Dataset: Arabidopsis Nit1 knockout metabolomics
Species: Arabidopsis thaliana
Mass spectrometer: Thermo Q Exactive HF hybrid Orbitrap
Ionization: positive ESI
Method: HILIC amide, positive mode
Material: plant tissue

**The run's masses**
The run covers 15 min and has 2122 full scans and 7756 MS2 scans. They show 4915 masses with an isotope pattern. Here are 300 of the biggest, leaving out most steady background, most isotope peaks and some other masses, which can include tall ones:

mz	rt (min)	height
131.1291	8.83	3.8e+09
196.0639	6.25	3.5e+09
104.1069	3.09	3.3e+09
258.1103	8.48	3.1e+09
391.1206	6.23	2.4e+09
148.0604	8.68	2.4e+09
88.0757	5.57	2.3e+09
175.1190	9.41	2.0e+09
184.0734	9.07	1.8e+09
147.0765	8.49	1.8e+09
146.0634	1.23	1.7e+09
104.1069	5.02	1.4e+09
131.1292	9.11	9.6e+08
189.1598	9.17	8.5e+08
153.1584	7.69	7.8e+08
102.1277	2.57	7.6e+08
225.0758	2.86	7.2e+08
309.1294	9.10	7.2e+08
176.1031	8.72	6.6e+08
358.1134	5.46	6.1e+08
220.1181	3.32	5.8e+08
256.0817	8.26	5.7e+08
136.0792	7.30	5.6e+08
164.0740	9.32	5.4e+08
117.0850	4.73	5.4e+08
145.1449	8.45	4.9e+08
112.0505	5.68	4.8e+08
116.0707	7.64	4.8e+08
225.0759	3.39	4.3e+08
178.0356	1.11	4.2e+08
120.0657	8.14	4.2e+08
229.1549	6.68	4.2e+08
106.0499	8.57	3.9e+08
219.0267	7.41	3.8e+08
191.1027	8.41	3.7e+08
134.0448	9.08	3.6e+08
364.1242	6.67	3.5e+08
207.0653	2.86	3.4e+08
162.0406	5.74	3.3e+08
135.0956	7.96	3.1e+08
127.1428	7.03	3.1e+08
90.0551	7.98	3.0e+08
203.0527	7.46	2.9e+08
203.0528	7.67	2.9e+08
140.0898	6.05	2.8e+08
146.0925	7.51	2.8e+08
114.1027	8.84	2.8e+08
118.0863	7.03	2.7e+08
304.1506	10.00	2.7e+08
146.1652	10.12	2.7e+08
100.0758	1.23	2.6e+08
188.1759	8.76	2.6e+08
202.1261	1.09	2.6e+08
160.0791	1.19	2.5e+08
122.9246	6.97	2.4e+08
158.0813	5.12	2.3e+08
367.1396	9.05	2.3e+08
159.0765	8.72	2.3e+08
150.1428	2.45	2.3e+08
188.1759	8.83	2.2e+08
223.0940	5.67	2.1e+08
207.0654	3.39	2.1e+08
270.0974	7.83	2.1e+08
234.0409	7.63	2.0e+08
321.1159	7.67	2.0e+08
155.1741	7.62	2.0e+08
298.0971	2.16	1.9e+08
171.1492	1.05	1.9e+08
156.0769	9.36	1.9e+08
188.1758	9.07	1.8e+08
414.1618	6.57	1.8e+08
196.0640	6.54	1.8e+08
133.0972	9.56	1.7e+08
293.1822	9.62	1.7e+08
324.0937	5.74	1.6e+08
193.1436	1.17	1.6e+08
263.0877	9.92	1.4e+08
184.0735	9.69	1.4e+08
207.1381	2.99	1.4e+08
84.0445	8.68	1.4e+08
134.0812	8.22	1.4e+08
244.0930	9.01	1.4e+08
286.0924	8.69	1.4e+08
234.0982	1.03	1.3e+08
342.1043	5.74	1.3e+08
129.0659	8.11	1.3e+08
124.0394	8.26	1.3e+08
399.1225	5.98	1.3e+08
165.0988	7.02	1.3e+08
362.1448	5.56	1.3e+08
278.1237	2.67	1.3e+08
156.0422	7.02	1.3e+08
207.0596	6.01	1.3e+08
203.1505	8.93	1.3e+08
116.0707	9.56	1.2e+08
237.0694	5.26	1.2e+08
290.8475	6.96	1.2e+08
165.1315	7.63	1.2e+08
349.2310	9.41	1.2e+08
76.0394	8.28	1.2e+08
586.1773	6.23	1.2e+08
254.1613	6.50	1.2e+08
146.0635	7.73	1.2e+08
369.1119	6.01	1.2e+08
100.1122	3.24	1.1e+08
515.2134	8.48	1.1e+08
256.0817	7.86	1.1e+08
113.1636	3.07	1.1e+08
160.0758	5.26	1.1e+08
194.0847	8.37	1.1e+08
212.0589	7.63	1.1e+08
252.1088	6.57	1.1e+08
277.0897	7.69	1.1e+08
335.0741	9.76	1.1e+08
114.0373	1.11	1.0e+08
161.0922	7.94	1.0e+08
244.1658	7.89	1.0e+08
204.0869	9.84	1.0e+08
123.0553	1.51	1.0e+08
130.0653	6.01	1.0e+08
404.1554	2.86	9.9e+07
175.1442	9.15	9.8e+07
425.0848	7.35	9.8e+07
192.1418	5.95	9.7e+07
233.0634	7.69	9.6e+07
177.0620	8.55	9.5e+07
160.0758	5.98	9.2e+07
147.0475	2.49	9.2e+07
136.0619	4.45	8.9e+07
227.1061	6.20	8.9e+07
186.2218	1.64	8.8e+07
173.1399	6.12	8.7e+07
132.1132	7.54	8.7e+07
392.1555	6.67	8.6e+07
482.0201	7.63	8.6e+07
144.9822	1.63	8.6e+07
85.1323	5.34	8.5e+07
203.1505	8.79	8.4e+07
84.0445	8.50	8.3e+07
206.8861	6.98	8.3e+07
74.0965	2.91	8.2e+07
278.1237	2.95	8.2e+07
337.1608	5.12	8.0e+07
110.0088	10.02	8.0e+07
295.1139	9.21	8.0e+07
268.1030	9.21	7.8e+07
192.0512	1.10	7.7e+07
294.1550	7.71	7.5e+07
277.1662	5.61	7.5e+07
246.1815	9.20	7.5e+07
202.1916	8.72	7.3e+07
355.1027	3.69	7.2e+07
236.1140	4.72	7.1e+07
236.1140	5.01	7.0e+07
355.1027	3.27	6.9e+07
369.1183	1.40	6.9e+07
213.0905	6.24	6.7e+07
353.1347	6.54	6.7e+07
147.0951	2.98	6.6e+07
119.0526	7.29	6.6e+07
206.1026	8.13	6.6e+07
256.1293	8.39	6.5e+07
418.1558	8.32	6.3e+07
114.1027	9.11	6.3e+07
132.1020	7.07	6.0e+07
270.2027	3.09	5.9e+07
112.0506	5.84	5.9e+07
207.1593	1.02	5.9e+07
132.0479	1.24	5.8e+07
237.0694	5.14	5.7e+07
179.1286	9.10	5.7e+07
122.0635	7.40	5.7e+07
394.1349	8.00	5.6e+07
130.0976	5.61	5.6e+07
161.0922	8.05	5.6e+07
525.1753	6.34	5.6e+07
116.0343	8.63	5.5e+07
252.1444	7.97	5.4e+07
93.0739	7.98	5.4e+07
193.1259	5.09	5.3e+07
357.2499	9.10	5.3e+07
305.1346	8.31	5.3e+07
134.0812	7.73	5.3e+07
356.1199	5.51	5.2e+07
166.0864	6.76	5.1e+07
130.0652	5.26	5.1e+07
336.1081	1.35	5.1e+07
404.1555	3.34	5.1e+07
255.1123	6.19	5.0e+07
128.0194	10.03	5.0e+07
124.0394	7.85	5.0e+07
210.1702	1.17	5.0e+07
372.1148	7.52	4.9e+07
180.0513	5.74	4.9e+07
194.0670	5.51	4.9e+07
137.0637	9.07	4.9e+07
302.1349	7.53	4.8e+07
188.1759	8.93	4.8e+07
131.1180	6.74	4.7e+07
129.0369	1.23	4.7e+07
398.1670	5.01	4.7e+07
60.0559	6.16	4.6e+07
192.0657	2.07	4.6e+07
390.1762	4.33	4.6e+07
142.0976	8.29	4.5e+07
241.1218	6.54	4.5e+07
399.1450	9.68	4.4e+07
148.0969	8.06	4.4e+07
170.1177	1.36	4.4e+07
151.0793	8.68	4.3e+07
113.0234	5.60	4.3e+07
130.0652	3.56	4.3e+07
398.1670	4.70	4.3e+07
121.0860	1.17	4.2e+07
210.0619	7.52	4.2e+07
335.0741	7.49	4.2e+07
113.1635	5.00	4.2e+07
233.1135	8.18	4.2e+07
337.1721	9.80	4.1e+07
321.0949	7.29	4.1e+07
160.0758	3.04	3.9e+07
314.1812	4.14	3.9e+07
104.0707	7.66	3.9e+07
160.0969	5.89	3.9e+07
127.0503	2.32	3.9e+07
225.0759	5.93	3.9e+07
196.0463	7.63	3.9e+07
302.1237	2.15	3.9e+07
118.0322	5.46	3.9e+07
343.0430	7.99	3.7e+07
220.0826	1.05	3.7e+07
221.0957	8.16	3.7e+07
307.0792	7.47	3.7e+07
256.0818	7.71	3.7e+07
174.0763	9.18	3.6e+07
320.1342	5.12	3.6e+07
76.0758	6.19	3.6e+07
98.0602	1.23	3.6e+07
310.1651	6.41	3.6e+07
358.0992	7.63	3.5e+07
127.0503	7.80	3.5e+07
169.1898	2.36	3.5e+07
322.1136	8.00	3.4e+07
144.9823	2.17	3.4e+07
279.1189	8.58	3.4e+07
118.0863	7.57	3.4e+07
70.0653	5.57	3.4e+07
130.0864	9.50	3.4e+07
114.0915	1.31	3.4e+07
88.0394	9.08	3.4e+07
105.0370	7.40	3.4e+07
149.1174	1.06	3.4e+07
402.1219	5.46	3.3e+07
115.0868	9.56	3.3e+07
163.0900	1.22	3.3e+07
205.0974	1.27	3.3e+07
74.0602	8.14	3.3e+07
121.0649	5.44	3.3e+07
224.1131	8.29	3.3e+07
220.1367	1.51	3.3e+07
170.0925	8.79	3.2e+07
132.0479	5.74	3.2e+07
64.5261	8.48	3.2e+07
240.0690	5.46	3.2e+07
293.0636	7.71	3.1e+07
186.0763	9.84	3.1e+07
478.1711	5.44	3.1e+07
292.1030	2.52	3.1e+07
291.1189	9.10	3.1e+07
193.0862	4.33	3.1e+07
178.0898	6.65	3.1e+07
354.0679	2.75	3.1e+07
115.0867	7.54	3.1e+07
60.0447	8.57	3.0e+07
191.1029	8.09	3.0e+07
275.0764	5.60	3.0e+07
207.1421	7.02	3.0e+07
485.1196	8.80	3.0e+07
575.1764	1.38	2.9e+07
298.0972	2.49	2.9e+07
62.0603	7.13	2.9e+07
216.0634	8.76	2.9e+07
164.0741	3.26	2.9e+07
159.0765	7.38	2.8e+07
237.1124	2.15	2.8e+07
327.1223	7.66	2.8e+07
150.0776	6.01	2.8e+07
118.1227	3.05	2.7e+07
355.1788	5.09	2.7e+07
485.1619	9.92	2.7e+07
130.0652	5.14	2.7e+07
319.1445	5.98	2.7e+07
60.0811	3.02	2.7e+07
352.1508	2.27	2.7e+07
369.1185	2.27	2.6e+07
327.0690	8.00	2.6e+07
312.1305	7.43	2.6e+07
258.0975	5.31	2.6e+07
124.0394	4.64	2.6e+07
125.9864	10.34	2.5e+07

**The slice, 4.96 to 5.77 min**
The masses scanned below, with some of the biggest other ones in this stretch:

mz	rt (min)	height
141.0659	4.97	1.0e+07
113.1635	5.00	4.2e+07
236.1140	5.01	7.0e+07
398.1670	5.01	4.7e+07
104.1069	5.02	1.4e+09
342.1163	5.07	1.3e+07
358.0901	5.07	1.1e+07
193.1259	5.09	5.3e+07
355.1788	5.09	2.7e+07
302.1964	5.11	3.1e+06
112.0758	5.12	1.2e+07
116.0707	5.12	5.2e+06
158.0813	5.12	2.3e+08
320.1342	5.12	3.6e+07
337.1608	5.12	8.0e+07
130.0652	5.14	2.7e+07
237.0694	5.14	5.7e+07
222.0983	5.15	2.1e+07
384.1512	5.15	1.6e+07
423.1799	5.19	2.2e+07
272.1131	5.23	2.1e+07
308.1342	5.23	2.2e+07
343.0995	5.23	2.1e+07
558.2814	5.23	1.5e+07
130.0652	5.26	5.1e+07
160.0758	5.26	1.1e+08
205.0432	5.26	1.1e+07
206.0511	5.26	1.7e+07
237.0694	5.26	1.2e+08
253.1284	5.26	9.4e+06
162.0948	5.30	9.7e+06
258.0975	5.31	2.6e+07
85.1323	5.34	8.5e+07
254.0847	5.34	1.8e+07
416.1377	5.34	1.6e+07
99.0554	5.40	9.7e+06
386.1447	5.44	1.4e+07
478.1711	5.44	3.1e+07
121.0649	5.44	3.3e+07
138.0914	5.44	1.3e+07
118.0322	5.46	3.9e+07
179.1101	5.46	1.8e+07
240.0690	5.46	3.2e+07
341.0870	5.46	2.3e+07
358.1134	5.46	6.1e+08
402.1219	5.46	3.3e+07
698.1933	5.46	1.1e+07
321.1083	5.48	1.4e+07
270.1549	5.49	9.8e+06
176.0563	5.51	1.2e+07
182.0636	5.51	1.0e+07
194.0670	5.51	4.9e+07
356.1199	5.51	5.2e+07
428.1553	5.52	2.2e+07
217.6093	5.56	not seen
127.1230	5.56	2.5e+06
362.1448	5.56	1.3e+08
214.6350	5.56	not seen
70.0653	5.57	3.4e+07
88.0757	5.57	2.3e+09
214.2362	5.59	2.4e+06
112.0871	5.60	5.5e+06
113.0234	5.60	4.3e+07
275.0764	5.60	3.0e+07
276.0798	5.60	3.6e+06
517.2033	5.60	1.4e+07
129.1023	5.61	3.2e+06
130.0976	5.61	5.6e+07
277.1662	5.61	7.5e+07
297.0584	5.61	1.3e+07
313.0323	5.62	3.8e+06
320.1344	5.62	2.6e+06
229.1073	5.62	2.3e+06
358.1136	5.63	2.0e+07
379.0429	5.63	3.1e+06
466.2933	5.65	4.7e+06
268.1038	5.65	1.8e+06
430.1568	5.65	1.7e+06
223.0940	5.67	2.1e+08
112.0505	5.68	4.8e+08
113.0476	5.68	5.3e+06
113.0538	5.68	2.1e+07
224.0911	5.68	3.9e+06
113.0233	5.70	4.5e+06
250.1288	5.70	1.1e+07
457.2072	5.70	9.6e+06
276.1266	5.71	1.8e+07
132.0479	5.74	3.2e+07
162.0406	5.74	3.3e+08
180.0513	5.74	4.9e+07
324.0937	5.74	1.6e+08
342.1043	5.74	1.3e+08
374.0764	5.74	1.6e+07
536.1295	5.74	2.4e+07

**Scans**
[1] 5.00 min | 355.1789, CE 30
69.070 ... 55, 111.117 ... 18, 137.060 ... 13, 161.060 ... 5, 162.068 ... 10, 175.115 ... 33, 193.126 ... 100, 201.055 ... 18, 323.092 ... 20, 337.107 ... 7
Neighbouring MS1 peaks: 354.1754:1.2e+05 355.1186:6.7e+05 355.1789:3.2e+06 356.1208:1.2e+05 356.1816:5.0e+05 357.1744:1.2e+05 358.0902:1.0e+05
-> Best ion formula, uncertain: C14H28NO9+. What was isolated is the M+1 isotope of that ion.

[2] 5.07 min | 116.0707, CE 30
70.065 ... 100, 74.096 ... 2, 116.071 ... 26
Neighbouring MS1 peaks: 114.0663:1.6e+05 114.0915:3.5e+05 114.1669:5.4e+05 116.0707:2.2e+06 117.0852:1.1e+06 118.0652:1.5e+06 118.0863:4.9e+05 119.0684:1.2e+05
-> Tentatively Proline, O=C(O)C1CCCN1 or a related isomer (C5H9NO2, [M+H]+). Class: Carboxylic acids and derivatives.
Possible structures for C5H9NO2 [M+H]+ (probability):
Proline, O=C(O)C1CCCN1: 45%
not listed: 55%
Annotated peaks:
116.071: precursor
70.065: C4H8N+

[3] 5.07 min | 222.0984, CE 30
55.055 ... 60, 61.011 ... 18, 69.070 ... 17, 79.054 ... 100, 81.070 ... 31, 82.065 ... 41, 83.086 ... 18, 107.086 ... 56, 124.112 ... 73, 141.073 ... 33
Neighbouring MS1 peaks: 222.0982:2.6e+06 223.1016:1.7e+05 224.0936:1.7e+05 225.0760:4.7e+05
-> Best ion formula, uncertain: C9H20NOS2+.
Possible structures for C9H19NOS2 [M+H]+ (probability):
N-hydroxy-8-methylsulfanyloctanethioamide, CSCCCCCCCC(S)=NO (in silico): 12%
not listed: 88%
Annotated peaks:
141.073: C8H13S+
124.112: C8H14N+
107.086: C8H11+
83.086: C6H11+
82.065: C5H8N+
81.070: C6H9+
79.054: C6H7+
69.070: C5H9+
61.011: C2H5S+
55.055: C4H7+

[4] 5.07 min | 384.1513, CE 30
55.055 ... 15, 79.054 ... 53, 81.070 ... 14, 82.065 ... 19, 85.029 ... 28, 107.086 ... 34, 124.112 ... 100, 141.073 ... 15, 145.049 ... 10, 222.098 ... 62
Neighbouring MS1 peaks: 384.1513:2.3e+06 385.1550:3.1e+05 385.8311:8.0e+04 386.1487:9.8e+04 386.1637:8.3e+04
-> Tentatively CSCCCCCCCC(=NO)SC1OC(CO)C(O)C(O)C1O (C15H29NO6S2, [M+H]+).
Possible structures for C15H29NO6S2 [M+H]+ (probability):
CSCCCCCCCC(=NO)SC1OC(CO)C(O)C(O)C1O: 50%
not listed: 50%
Annotated peaks:
222.098: C9H20NOS2+
145.049: C6H9O4+
141.073: C8H13S+
124.112: C8H14N+
107.086: C8H11+
85.029: C4H5O2+
82.065: C5H8N+
81.070: C6H9+
79.054: C6H7+
55.055: C4H7+

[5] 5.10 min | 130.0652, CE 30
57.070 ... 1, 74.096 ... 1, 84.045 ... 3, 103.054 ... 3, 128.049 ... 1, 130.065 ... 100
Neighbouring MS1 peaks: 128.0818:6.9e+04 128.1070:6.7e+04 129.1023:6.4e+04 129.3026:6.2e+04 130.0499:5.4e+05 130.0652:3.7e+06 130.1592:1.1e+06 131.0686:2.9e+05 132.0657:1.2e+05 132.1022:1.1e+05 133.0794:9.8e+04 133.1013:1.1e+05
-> Best ion formula, uncertain: C9H8N+.

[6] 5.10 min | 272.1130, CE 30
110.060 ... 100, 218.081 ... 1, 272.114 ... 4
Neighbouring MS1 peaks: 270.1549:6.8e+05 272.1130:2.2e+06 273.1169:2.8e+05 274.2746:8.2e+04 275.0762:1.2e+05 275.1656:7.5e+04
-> Best ion formula, uncertain: C12H18NO6+.
Possible structures for C12H17NO6 [M+H]+ (probability):
P-aminophenyl-alpha-galactopyranoside, Nc1ccc(OC2OC(CO)C(O)C(O)C2O)cc1: 13%
not listed: 87%
Annotated peaks:
272.114: precursor
110.060: C6H8NO+

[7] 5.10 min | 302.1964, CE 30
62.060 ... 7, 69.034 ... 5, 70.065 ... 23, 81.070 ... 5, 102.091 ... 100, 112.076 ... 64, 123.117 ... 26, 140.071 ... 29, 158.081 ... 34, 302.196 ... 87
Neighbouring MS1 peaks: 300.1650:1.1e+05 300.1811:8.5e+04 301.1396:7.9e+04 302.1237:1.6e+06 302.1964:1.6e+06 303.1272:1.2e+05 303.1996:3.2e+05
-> Best ion formula, uncertain: C15H28NO5+. The spectrum may be mixed.
Annotated peaks:
302.196: precursor
158.081: C7H12NO3+
140.071: C7H10NO2+
123.117: C9H15+
112.076: C6H10NO+
102.091: C5H12NO+
81.070: C6H9+
70.065: C4H8N+
69.034: C4H5O+
62.060: C2H8NO+

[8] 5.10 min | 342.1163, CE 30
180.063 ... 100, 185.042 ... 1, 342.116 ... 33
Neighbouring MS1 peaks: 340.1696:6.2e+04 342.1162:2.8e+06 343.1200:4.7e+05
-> Best ion formula, uncertain: C13H21NNaO8+.
Annotated peaks:
342.116: precursor
180.063: C7H11NNaO3+

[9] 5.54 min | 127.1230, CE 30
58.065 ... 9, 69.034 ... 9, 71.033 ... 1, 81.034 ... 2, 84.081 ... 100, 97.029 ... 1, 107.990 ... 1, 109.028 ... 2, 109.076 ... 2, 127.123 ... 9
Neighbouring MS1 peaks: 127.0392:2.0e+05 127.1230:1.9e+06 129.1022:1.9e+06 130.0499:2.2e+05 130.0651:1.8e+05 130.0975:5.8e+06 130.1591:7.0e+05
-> Composition C7H15N2+; not identified further.
Annotated peaks:
127.123: precursor
84.081: C5H10N+
58.065: C3H8N+

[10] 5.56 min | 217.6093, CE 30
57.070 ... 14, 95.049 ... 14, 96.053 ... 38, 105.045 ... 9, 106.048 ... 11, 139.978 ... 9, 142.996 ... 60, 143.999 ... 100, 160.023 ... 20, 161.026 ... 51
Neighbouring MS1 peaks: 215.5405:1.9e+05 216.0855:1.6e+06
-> No confident match or formula.

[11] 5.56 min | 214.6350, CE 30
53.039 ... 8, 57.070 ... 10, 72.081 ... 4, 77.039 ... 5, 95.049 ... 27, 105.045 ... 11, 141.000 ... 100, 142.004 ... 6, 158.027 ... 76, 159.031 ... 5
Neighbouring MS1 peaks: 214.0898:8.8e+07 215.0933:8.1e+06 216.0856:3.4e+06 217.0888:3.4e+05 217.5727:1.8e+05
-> No confident match or formula.

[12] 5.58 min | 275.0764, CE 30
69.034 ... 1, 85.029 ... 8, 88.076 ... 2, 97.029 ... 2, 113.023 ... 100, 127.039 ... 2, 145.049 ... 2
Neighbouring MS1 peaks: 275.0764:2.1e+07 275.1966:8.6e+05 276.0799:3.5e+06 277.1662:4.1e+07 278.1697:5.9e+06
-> Tentatively Erigeroside, O=c1ccocc1OC1OC(CO)C(O)C(O)C1O or a related isomer (C11H14O8, [M+H]+). Class: Organooxygen compounds.
Annotated peaks:
113.023: C5H5O3+
85.029: C4H5O2+

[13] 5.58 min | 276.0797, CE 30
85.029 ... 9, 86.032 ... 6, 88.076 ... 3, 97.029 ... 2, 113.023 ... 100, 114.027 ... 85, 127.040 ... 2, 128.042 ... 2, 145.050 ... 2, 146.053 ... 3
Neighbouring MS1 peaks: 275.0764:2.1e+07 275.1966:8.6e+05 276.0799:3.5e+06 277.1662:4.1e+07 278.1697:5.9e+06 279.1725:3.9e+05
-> C11H15O8+; most likely C11H14O8 as [M+H]+. No structure assigned. Class: Organooxygen compounds. What was isolated is the M+1 isotope of that ion.

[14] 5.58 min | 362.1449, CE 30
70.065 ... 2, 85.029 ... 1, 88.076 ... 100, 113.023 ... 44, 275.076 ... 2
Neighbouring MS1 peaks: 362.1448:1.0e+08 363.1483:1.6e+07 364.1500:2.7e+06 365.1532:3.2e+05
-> Best ion formula, uncertain: C15H24NO9+.
Annotated peaks:
113.023: C5H5O3+
88.076: C4H10NO+

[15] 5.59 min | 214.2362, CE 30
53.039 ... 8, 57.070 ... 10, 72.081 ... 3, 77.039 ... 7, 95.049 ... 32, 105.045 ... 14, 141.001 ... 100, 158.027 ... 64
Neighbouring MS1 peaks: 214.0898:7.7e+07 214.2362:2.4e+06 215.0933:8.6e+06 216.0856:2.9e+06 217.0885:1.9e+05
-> No confident match or formula. The spectrum may be mixed.

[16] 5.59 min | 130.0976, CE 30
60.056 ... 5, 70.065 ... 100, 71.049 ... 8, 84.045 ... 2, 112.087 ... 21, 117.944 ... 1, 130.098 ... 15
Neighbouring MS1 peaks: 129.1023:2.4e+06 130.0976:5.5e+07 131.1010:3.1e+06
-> C5H12N3O+; most likely C5H11N3O as [M+H]+. No structure assigned.
Possible structures for C5H11N3O [M+H]+ (probability):
4-guanidinobutanal, N=C(N)NCCCC=O: 18%
2-hydroxypyrrolidine-1-carboximidamide, N=C(N)N1CCCC1O: 15%
not listed: 67%
Annotated peaks:
130.098: precursor
112.087: C5H10N3+
71.049: C4H7O+
70.065: C4H8N+

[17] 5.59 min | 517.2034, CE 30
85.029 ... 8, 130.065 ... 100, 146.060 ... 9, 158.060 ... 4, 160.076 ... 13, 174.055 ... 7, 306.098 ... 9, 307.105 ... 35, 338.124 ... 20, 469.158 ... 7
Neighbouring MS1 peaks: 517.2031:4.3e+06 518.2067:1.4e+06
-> Tentatively O=C(O)Cc1cn(C2OC(CO)C(O)C(O)C2OC2OC(CO)C(O)C(O)C2O)c2ccccc12 or a related isomer (C22H29NO12, [M+NH4]+).
Annotated peaks:
338.124: C16H20NO7+
307.105: C15H17NO6+•
306.098: C15H16NO6+
174.055: C10H8NO2+
160.076: C10H10NO+
146.060: C9H8NO+
130.065: C9H8N+
85.029: C4H5O2+

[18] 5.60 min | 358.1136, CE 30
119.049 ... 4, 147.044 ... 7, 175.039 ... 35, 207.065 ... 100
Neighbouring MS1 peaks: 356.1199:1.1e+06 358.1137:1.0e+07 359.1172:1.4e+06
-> Tentatively Sinapoyl malate, COc1cc(C=CC(=O)OC(CC(=O)O)C(=O)O)cc(OC)c1O (C15H16O9, [M+NH4]+). Class: Cinnamic acids and derivatives.
Possible structures for C15H16O9 [M+NH4]+ (probability):
Sinapoyl malate, COc1cc(C=CC(=O)OC(CC(=O)O)C(=O)O)cc(OC)c1O: 55%
not listed: 45%
Annotated peaks:
207.065: C11H11O4+
175.039: C10H7O3+
147.044: C9H7O2+

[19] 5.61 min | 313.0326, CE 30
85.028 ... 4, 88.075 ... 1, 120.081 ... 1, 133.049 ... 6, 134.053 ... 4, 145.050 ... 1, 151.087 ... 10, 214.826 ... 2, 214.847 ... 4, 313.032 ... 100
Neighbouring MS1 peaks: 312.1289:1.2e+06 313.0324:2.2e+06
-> Appears at about the same time as scan 12, and the two masses fit one molecule, C11H14O8, as [M+H]+ there and [M+K]+ here. Without that clue: Low-mass fragments fit 145.050 C6H9O4+, 85.028 C4H5O2+.

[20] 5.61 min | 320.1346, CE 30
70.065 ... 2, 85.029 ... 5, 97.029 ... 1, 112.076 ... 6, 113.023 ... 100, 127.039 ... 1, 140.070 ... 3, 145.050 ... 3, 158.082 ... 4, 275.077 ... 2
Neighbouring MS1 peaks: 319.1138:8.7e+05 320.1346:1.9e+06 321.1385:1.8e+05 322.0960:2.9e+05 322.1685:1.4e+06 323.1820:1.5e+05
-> Best ion formula, uncertain: C13H22NO8+.
Annotated peaks:
113.023: C5H5O3+
112.076: C6H10NO+
85.029: C4H5O2+

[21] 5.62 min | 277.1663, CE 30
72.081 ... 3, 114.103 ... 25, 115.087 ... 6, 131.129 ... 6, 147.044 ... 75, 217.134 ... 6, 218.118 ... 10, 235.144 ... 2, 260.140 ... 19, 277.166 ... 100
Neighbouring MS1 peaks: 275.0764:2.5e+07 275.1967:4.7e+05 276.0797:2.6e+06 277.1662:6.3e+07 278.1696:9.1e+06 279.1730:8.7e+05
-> Formula C14H20N4O2, ion [M+H]+. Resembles Coumaroyl agmatine (NC(N)=NCCCCNC(=O)C=Cc1ccc(O)cc1) but not peak for peak; possibly an isomer.
Annotated peaks:
277.166: precursor
260.140: C14H18N3O2+
235.144: C13H19N2O2+
218.118: C13H16NO2+
217.134: C13H17N2O+
147.044: C9H7O2+
131.129: C5H15N4+
115.087: C5H11N2O+
114.103: C5H12N3+
72.081: C4H10N+

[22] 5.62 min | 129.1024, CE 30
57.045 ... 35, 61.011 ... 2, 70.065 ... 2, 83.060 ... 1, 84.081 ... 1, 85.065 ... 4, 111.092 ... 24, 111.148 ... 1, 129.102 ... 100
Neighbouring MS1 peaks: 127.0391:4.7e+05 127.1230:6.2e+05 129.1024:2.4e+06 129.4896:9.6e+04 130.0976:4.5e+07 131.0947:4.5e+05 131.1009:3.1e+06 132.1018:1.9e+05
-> Composition C6H13N2O+; not identified further.
Annotated peaks:
129.102: precursor
111.092: C6H11N2+
85.065: C5H9O+
70.065: C4H8N+
57.045: C2H5N2+

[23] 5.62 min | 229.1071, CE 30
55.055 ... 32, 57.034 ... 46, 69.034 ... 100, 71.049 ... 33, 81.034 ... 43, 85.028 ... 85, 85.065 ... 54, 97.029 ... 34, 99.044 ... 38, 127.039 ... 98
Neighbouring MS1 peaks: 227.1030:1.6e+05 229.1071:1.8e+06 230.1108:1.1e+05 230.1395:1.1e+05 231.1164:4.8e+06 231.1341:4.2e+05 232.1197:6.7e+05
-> Composition C11H17O5+; not identified further.
Annotated peaks:
127.039: C6H7O3+
99.044: C5H7O2+
97.029: C5H5O2+
85.065: C5H9O+
85.028: C4H5O2+
81.034: C5H5O+
71.049: C4H7O+
69.034: C4H5O+
57.034: C3H5O+
55.055: C4H7+

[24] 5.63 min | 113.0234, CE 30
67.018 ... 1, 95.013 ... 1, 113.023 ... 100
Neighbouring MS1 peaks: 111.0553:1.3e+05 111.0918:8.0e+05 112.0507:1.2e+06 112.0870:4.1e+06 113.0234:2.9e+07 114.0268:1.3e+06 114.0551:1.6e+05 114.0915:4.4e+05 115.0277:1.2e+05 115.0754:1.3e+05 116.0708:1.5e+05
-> Appears at about the same time as scan 12, whose fragments include this mass, so it may be a piece broken off in the ion source. Going by this scan only: C5H5O3+; most likely C5H4O3 as [M+H]+. No structure assigned.
Possible structures for C5H4O3 [M+H]+ (probability):
3-Hydroxy-4H-pyran-4-one, O=c1ccocc1O: 9%
3-hydroxy-2H-pyran-2-one, O=c1occcc1O: 4%
5-hydroxypyran-2-one, O=c1ccc(O)co1: 4%
not listed: 83%
Annotated peaks:
113.023: precursor
95.013: C5H3O2+
67.018: C4H3O+

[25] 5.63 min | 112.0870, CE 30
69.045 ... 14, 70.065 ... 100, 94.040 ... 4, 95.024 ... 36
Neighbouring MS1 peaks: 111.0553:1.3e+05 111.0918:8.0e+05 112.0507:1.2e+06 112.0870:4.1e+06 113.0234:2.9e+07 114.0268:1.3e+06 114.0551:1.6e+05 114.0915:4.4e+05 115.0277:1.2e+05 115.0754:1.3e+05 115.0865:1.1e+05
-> Elutes with scan 16, and the two masses fit one molecule, C5H11N3O, as [M+H]+ there and [M+H-H2O]+ here. That would make the ion C5H10N3+.
Possible structures for C5H9N3 [M+H]+ (probability):
2,5-dihydropyrrole-1-carboximidamide, N=C(N)N1CC=CC1: 9%
6-methyl-4,5-dihydropyrimidin-2-amine, CC1=NC(N)=NCC1: 7%
not listed: 84%
Annotated peaks:
70.065: C4H8N+
69.045: C3H5N2+

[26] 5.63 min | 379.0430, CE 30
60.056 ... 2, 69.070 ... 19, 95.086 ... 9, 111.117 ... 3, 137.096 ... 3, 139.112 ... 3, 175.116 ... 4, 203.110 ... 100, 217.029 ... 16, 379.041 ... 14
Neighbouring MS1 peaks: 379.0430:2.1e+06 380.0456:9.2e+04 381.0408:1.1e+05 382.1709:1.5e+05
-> Comes out with scan 18, and the two masses fit one molecule, C15H16O9, as [M+NH4]+ there and [M+K]+ here. The ion is then C15H16KO9+.

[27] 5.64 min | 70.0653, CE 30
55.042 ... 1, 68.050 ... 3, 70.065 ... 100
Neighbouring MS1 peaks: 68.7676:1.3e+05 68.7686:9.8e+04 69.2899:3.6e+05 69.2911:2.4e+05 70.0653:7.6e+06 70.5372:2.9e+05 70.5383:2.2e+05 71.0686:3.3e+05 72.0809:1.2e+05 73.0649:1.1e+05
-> Composition C4H8N+; not identified further.

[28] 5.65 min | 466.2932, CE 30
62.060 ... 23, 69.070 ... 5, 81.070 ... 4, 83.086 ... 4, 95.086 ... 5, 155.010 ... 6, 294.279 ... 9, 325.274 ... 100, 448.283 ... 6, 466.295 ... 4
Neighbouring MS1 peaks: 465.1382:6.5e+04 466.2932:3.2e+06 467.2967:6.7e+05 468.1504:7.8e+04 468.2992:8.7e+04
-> Fragments are those of a lysophosphatidylethanolamine. Mass fits LPE 17:1, C22H44NO7P, as [M+H]+.
Annotated peaks:
466.295: precursor
448.283: C22H43NO6P+
325.274: C20H37O3+
294.279: C19H36NO+
155.010: C3H8O5P+
95.086: C7H11+
83.086: C6H11+
81.070: C6H9+
69.070: C5H9+
62.060: C2H8NO+

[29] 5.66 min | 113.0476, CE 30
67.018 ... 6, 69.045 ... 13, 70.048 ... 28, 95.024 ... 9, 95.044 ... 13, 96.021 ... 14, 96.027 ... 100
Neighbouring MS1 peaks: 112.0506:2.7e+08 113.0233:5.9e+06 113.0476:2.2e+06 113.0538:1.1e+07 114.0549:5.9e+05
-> Low-mass fragments fit 69.045 C3H5N2+, 67.018 C4H3O+. The spectrum may be mixed.

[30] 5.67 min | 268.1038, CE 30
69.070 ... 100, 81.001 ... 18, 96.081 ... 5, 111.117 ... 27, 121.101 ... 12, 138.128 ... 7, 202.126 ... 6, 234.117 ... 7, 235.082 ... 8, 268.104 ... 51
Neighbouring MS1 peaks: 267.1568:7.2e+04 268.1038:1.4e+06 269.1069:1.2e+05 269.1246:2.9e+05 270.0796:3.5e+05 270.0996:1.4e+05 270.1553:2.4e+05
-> Low-mass fragments fit 121.101 C9H13+. Ranked ion formulas (unconfirmed): C10H22NO3S2+ 0.39.

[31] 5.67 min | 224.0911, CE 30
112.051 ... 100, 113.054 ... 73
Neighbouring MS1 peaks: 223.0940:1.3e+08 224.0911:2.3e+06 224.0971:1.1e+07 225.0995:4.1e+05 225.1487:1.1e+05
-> Best ion formula, uncertain: C11H14NO4+. Another ion of the same compound would help confirm this. The spectrum may be mixed.

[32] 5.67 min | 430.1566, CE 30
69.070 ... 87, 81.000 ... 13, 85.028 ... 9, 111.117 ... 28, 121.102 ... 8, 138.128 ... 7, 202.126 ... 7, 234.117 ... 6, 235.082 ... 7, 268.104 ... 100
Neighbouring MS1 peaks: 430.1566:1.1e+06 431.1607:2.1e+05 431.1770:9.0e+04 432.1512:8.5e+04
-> Mass differences fit C6H10O5 to 268.104. Low-mass fragments fit 138.128 C9H16N+, 121.102 C9H13+, 111.117 C8H15+, 85.028 C4H5O2+, 69.070 C5H9+. Ranked ion formulas (unconfirmed): C16H32NO8S2+ 0.44.

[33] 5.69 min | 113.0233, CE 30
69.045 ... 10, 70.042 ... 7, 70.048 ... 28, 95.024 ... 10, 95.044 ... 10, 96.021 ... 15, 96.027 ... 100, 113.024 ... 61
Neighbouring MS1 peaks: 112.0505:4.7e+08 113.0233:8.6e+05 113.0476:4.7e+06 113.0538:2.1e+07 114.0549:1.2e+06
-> Composition C5H5O3+; not identified further. A better scan would help confirm this. The spectrum may be mixed.

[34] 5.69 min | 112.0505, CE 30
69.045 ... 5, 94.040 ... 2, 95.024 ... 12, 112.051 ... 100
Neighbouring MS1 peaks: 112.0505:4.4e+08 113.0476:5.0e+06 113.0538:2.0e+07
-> Likely Cytosine, N=c1ccnc(O)[nH]1 (C4H5N3O, [M+H]+). Class: Diazines.
Possible structures for C4H5N3O [M+H]+ (probability):
Cytosine, N=c1ccnc(O)[nH]1: 90%
not listed: 10%
Annotated peaks:
112.051: precursor
95.024: C4H3N2O+
94.040: C4H4N3+
69.045: C3H5N2+

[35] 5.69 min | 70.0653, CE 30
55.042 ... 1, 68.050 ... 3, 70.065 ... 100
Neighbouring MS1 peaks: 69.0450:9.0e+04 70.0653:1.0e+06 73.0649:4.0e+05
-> Composition C4H8N+; not identified further.

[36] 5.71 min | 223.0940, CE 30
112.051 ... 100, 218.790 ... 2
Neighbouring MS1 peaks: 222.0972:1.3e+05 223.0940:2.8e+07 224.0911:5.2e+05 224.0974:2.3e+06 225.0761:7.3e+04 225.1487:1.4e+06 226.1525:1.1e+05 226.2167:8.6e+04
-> Comes out with scan 34, and the two masses fit one molecule, C4H5N3O, as [M+H]+ there and [2M+H]+ here. The ion is then C8H11N6O2+.
Annotated peaks:
112.051: C4H6N3O+

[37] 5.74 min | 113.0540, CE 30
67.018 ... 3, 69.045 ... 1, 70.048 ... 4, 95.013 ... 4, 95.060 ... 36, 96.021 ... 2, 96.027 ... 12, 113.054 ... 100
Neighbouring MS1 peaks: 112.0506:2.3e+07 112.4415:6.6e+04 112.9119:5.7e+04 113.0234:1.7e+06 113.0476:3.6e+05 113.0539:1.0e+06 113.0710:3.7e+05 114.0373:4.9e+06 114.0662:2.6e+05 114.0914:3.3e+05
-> Composition C4H6N3O+; not identified further. What was isolated is the M+1 isotope of that ion. The spectrum may be mixed.

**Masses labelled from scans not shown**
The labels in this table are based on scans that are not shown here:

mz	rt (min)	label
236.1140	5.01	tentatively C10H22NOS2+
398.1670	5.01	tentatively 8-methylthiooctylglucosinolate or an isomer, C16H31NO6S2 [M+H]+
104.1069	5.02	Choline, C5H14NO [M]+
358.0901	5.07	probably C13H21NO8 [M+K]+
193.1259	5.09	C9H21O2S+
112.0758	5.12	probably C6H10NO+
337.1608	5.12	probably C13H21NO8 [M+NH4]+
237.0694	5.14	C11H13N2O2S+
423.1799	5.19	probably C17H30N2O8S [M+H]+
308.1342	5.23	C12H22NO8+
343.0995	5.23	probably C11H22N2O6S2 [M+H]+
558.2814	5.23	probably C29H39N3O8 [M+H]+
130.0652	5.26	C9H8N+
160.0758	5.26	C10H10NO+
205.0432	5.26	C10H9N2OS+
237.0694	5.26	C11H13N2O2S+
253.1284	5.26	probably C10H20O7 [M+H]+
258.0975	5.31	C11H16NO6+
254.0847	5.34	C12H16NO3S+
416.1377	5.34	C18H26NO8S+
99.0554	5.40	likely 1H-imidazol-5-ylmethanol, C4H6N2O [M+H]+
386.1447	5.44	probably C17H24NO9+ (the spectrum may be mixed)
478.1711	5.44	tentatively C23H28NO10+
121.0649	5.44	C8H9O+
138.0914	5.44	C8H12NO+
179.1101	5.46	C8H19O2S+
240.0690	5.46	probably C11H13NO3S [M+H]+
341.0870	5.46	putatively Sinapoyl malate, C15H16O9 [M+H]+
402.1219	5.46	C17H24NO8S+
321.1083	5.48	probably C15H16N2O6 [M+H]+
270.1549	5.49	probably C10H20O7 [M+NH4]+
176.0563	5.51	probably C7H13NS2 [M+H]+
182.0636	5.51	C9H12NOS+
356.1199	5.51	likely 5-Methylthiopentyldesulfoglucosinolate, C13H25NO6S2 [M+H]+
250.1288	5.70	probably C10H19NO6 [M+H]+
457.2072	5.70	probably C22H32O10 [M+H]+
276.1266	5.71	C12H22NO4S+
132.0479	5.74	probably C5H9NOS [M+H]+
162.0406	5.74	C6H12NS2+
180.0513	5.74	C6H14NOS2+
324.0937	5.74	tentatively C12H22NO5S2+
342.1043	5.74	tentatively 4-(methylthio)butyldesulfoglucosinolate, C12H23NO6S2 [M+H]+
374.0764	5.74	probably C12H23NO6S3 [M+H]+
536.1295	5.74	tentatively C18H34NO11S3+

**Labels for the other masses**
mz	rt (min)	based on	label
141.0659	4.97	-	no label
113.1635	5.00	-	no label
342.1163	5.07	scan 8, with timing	probably [M+Na]+ of the molecule that gives 358.0901 (C13H21NO8)
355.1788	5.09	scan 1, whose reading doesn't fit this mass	no label
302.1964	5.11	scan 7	tentatively C15H28NO5+ (the spectrum may be mixed)
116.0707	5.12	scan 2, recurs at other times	tentatively Proline or an isomer, C5H9NO2 [M+H]+ (perhaps background, or a peak's tail)
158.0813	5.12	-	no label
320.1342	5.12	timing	probably [M+H]+ of the molecule that gives 337.1608 (C13H21NO8)
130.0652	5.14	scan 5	tentatively C9H8N+
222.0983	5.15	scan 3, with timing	C9H20NOS2+, probably an in-source fragment of the molecule that gives 384.1512 (tentatively CSCCCCCCCC(=NO)SC1OC(CO)C(O)C(O)C1O)
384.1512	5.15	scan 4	tentatively CSCCCCCCCC(=NO)SC1OC(CO)C(O)C(O)C1O, C15H29NO6S2 [M+H]+
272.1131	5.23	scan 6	tentatively C12H18NO6+
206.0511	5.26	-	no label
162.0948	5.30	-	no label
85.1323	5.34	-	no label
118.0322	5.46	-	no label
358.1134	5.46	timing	probably [M+NH4]+ of the molecule that gives 341.0870 (putatively Sinapoyl malate)
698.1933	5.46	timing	probably [2M+NH4]+ of the molecule that gives 341.0870 (putatively Sinapoyl malate)
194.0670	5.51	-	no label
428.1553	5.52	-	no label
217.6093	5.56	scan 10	no label
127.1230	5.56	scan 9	C7H15N2+
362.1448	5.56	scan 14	tentatively C15H24NO9+
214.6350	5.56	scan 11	no label
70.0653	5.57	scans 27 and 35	probably C4H8N+
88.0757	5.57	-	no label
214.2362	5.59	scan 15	no label
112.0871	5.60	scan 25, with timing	probably [M+H-H2O]+ of the molecule that gives 130.0976 (C5H11N3O)
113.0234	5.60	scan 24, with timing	C5H5O3+, probably an in-source fragment of the molecule that gives 275.0764 (tentatively Erigeroside or an isomer)
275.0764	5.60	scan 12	tentatively Erigeroside or an isomer, C11H14O8 [M+H]+
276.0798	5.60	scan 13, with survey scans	probably an isotope peak of 275.0764
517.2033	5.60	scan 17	tentatively O=C(O)Cc1cn(C2OC(CO)C(O)C(O)C2OC2OC(CO)C(O)C(O)C2O)c2ccccc12 or an isomer, C22H29NO12 [M+NH4]+
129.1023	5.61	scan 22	C6H13N2O+
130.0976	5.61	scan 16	probably C5H11N3O [M+H]+
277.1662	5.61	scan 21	tentatively Coumaroyl agmatine or an isomer, C14H20N4O2 [M+H]+
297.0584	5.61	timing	probably [M+Na]+ of the molecule that gives 275.0764 (tentatively Erigeroside or an isomer)
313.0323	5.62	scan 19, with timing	probably [M+K]+ of the molecule that gives 275.0764 (tentatively Erigeroside or an isomer)
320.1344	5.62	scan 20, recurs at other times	tentatively C13H22NO8+ (perhaps background, or a peak's tail)
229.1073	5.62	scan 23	C11H17O5+
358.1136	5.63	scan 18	tentatively Sinapoyl malate, C15H16O9 [M+NH4]+
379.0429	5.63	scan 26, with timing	probably [M+K]+ of the molecule that gives 358.1136 (tentatively Sinapoyl malate)
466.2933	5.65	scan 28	LPE 17:1, C22H44NO7P [M+H]+
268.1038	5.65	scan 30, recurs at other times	no label (perhaps background, or a peak's tail)
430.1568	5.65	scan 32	no label
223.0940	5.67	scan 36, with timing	probably [2M+H]+ of the molecule that gives 112.0505 (likely Cytosine)
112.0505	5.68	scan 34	likely Cytosine, C4H5N3O [M+H]+
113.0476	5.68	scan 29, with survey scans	probably an isotope peak of 112.0505
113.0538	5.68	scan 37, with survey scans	probably an isotope peak of 112.0505
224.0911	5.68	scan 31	tentatively C11H14NO4+ (the spectrum may be mixed)
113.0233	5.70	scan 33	probably C5H5O3+ (the spectrum may be mixed)

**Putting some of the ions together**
- At 5.07 min, 2 masses probably come from one molecule, C13H21NO8: 358.0901 [M+K]+ and 342.1163 [M+Na]+.
- At 5.12 min, 2 masses probably come from one molecule, C13H21NO8: 337.1608 [M+NH4]+ and 320.1342 [M+H]+.
- At 5.15 min, 2 masses probably come from one molecule, tentatively CSCCCCCCCC(=NO)SC1OC(CO)C(O)C(O)C1O (C15H29NO6S2): 384.1512 [M+H]+ and 222.0983 fragment.
- At 5.46 min, 3 masses probably come from one molecule, putatively Sinapoyl malate (C15H16O9): 341.0870 [M+H]+, 358.1134 [M+NH4]+ and 698.1933 [2M+NH4]+.
- At 5.60 min, 4 masses probably come from one molecule, tentatively Erigeroside or an isomer (C11H14O8): 275.0764 [M+H]+, 297.0584 [M+Na]+, 313.0323 [M+K]+ and 113.0234 fragment.
- At 5.61 min, 2 masses probably come from one molecule, C5H11N3O: 130.0976 [M+H]+ and 112.0871 [M+H-H2O]+.
- At 5.63 min, 2 masses probably come from one molecule, tentatively Sinapoyl malate (C15H16O9): 358.1136 [M+NH4]+ and 379.0429 [M+K]+.
- At 5.68 min, 2 masses probably come from one molecule, likely Cytosine (C4H5N3O): 112.0505 [M+H]+ and 223.0940 [2M+H]+.